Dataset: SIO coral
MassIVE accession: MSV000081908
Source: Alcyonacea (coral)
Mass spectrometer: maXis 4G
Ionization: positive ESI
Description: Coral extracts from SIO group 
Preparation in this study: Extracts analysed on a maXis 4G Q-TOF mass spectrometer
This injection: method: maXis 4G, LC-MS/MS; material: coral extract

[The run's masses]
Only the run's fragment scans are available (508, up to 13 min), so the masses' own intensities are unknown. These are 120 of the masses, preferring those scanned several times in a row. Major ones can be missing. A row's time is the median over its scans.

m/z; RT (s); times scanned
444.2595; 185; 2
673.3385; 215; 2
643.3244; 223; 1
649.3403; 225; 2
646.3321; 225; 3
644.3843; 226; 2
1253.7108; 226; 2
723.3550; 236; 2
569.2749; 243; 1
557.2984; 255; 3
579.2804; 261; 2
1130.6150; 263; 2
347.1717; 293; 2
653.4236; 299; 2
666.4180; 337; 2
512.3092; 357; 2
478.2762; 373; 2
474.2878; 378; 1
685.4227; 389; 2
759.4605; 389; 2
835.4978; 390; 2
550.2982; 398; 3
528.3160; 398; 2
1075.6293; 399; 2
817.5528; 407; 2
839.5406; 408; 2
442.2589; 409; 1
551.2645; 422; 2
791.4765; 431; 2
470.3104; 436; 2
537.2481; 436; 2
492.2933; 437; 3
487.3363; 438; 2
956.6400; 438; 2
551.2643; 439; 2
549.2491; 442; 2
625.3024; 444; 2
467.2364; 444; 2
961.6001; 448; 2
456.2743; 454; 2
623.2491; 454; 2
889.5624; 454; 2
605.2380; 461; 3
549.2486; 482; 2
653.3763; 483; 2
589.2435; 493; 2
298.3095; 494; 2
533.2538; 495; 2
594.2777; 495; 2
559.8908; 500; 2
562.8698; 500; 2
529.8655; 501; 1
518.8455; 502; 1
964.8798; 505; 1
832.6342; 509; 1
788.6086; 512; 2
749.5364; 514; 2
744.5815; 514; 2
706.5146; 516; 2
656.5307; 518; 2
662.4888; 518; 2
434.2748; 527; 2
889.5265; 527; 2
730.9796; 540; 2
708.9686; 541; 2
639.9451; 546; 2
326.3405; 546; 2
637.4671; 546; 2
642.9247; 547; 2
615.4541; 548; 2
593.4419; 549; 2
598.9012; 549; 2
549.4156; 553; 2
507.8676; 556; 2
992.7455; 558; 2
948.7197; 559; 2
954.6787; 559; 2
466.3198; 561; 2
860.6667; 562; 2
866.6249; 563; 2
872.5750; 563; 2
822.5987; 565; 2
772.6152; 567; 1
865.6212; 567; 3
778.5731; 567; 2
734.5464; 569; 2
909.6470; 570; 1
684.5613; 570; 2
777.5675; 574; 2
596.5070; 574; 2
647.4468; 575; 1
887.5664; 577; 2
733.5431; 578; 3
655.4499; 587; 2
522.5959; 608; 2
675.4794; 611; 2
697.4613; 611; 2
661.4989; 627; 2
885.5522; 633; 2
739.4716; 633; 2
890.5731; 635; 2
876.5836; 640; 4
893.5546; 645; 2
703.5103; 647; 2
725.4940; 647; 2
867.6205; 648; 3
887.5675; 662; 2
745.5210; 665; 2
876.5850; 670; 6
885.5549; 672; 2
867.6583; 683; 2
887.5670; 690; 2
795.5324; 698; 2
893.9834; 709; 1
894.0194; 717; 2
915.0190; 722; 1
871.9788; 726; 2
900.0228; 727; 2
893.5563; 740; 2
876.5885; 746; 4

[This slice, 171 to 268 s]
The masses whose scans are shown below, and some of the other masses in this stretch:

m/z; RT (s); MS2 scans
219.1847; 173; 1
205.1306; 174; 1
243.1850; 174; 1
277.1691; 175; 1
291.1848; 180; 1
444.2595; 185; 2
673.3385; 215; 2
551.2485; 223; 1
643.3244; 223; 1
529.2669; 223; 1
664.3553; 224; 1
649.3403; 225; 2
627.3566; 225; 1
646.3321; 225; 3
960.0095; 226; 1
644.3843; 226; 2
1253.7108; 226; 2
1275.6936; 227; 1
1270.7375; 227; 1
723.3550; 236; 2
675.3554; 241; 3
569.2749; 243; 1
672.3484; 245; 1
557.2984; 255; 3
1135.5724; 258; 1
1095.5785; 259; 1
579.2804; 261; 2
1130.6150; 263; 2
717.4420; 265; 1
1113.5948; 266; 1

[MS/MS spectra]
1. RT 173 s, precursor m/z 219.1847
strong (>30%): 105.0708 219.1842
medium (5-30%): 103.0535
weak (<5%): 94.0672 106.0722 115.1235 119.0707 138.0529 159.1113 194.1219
Best ion formula, uncertain: C14H23N2+. A better scan would help confirm this.

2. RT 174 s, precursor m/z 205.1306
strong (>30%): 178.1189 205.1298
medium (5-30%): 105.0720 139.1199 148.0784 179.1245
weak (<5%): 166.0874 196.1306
Composition C10H18N2NaO+; not identified further.
Peaks: 139.1199 C6H16N2Na+ (C4H2O lost); 178.1189 C9H17NNaO+ (HCN lost); 205.1298 C10H18N2NaO+ (precursor)

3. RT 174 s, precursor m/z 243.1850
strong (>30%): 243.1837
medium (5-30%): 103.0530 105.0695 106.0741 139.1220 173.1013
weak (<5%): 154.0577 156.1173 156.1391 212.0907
Low-mass fragments fit 139.1220 C8H15N2+, 105.0695 C8H9+, 103.0530 C8H7+. No formula scored well. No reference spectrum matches.

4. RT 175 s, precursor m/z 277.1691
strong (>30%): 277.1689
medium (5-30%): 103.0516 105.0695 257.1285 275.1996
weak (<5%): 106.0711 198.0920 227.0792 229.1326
Best ion formula, uncertain: C19H21N2+.

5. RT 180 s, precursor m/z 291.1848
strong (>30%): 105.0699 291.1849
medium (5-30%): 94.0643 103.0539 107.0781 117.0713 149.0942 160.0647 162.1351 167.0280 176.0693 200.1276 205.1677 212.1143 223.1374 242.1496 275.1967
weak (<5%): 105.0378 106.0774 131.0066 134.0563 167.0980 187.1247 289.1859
Ion C20H23N2+, likely [M+H]+ of C20H22N2; structure open.
Peaks: 94.0643 C6H8N+ (C14H15N lost); 103.0539 C8H7+ (C12H16N2 lost); 105.0699 C8H9+ (C12H14N2 lost); 291.1849 C20H23N2+ (precursor)

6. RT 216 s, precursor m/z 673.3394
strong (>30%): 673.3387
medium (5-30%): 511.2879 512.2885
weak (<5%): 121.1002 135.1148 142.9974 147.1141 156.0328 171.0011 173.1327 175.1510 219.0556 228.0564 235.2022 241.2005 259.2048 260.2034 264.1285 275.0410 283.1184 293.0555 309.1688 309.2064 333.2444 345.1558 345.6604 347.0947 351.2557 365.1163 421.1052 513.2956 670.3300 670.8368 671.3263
Best ion formula, uncertain: C31H54NaO14+.
Peaks: 121.1002 C9H13+; 142.9974 C5H3O5+; 173.1327 C13H17+; 235.2022 C14H28NaO+; 259.2048 C18H27O+; 309.1688 C17H25O5+; 309.2064 C18H29O4+; 673.3387 C31H54NaO14+ (precursor)

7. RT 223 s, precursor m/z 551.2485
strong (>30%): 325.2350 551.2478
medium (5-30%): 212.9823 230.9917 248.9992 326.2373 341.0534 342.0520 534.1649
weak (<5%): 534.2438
Probably SQMG 14:0, C23H44O11S, as [M+Na]+.
Peaks: 341.0534 C11H17O10S+; 551.2478 C23H44NaO11S+ (precursor)

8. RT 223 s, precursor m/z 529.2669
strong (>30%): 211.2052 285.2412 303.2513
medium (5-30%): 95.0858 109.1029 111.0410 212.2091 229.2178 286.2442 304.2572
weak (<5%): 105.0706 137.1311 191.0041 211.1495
Elutes with scan 7, and the two masses fit one molecule, C23H44O11S, as [M+Na]+ there and [M+H]+ here. Probably SQMG 14:0, C23H44O11S, as [M+H]+. This ion alone may not settle the call.
Peaks: 95.0858 C7H11+; 137.1311 C10H17+; 211.2052 C14H27O+; 285.2412 C17H33O3+; 303.2513 C17H35O4+

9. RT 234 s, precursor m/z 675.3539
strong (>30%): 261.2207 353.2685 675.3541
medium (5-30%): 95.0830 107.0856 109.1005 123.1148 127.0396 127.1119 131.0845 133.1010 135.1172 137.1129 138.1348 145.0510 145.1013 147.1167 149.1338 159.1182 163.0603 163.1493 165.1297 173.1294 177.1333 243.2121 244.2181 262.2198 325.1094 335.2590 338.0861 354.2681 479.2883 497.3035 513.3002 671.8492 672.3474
Mass differences fit C6H10O5 to 513.3002. Low-mass fragments fit 147.1167 C11H15+, 145.1013 C11H13+, 135.1172 C10H15+, 133.1010 C10H13+, 131.0845 C10H11+, 127.1119 C8H15O+, 109.1005 C8H13+, 107.0856 C8H11+. No formula scored well. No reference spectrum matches.

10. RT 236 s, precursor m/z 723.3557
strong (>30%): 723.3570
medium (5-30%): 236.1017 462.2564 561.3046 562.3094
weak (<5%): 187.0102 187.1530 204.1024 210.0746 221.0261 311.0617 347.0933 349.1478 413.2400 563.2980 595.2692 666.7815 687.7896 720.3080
Level 4: C40H44F2N8O3 | [M+H]+.
Peaks: 204.1024 C9H15FNO3+; 236.1017 C11H14N3O3+; 723.3570 C40H45F2N8O3+ (precursor)

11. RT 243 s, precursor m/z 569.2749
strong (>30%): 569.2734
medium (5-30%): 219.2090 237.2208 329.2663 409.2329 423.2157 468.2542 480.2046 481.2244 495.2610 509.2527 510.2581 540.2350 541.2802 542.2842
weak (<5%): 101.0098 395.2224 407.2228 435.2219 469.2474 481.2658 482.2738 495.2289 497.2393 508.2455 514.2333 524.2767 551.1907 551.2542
Best ion formula, uncertain: C33H37N4O5+. Class: Tetrapyrroles and derivatives.
Peaks: 219.2090 C16H27+; 407.2228 C27H27N4+ (C6H10O5 lost); 409.2329 C24H31N3O3+•; 468.2542 C31H34NO3+ (C2H3N3O2 lost); 469.2474 C30H33N2O3+ (C3H4N2O2 lost); 480.2046 C33H26N3O+; 495.2289 C31H31N2O4+ (C2H6N2O lost); 497.2393 C31H33N2O4+ (C2H4N2O lost); 509.2527 C31H33N4O3+ (C2H4O2 lost); 510.2581 C31H34N4O3+•; 514.2333 C30H32N3O5+ (C3H5N lost); 524.2767 C32H36N4O3+•; 540.2350 C31H32N4O5+•; 541.2802 C32H37N4O4+ (CO lost); 569.2734 C33H37N4O5+ (precursor)
Ranked candidates for C33H36N4O5 [M+H]+: C=CC1C2=Cc3[nH]c(c(CCC(=O)O)c3C)C=c3[nH]c(c(C)c3CCC(=O)O)=Cc3[nH]c(c(=CO)c3C)=CC(=C1C)N2, p=0.29; C=Cc1c2[nH]c(c1C)C=C1NC(Cc3[nH]c(c(CCC(=O)O)c3C)C=c3[nH]c(c(C)c3CCC(=O)O)=C2)C(C)=C1C=O, p=0.10; C=CC1=C(C)C2NC1=Cc1[nH]c(c(CCC(=O)O)c1C)C=c1[nH]c(c(C)c1CCC(=O)O)=Cc1[nH]c(c(C=C)c1C)O2, p=0.04; other, p=0.57

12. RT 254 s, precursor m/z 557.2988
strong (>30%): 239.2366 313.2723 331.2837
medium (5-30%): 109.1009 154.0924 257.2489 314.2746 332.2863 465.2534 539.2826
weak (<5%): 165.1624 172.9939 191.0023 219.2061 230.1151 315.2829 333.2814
Ion C25H49O11S+, likely [M+H]+ of C25H48O11S; structure open.
Peaks: 109.1009 C8H13+; 165.1624 C12H21+; 239.2366 C16H31O+; 313.2723 C19H37O3+; 331.2837 C19H39O4+; 333.2814 C19H41O2S+

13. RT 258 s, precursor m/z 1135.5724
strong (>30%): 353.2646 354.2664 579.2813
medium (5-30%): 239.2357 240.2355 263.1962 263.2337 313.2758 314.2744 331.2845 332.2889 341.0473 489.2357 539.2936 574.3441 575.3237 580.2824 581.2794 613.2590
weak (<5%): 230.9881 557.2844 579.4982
Comes out with scan 12, and the two masses fit one molecule, C25H48O11S, as [M+H]+ there and [2M+Na]+ here. That would make the ion C50H96NaO22S2+.

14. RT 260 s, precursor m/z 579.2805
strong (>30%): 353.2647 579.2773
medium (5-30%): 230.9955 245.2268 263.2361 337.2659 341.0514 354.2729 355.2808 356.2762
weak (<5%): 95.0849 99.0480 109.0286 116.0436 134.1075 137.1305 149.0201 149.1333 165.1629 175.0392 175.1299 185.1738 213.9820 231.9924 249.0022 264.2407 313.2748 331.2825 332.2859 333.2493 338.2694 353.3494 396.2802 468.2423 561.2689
Probably SQMG 16:0, C25H48O11S, as [M+Na]+.
Peaks: 95.0849 C7H11+; 109.0286 C6H5O2+; 165.1629 C12H21+; 230.9955 C8H7O6S+; 245.2268 C18H29+; 263.2361 C18H31O+; 331.2825 C19H39O4+; 353.2647 C19H38NaO4+; 355.2808 C19H40NaO4+; 561.2689 C25H46NaO10S+ (H2O lost); 579.2773 C25H48NaO11S+ (precursor)

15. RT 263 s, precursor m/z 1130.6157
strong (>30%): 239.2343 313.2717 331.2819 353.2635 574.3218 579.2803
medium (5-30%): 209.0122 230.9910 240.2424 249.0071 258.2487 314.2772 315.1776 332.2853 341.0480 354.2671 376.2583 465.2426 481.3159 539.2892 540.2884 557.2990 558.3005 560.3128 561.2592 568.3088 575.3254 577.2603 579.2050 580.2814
Comes out with scan 14, and the two masses fit one molecule, C25H48O11S, as [M+Na]+ there and [2M+NH4]+ here. The ion is then C50H100NO22S2+.

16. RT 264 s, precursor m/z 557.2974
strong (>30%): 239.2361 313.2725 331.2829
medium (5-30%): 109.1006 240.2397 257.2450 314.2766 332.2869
Ion C25H49O11S+, likely [M+H]+ of C25H48O11S; structure open. Class: Glycerolipids.
Peaks: 109.1006 C8H13+; 239.2361 C16H31O+; 313.2725 C19H37O3+; 331.2829 C19H39O4+

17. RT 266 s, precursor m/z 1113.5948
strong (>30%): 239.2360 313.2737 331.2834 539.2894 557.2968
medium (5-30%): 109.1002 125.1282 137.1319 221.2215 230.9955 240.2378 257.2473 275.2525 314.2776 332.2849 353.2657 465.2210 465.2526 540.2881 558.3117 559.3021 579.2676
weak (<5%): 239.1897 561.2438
Low-mass fragments fit 137.1319 C10H17+, 109.1002 C8H13+. No formula scored well. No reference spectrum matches.

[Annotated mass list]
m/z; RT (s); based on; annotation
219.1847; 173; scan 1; tentatively C14H23N2+
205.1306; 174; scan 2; C10H18N2NaO+
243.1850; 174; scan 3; unassigned
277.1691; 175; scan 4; tentatively C19H21N2+
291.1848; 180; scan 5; probably C20H22N2 [M+H]+
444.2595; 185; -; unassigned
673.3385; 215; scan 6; tentatively C31H54NaO14+
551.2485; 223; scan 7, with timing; probably [M+Na]+ of the molecule that gives 529.2669 (likely SQMG 14:0)
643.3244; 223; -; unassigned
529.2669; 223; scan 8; likely SQMG 14:0, C23H44O11S [M+H]+
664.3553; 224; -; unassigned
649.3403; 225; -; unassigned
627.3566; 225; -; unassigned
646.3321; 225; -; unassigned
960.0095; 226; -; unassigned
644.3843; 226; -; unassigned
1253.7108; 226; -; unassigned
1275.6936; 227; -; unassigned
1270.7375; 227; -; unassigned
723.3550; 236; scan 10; probably C40H44F2N8O3 [M+H]+
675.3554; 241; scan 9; unassigned
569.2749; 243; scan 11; tentatively C33H37N4O5+
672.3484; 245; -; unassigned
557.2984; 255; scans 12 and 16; probably C25H48O11S [M+H]+
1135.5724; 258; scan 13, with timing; probably [2M+Na]+ of the molecule that gives 579.2804 (likely SQMG 16:0)
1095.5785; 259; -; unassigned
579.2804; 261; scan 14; likely SQMG 16:0, C25H48O11S [M+Na]+
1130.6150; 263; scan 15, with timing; probably [2M+NH4]+ of the molecule that gives 579.2804 (likely SQMG 16:0)
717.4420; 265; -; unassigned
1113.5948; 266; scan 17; unassigned

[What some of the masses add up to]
- At 223 s, 2 masses probably come from one molecule, likely SQMG 14:0 (C23H44O11S): 529.2669 [M+H]+ and 551.2485 [M+Na]+.
- At 261 s, 3 masses probably come from one molecule, likely SQMG 16:0 (C25H48O11S): 579.2804 [M+Na]+, 1135.5724 [2M+Na]+ and 1130.6150 [2M+NH4]+.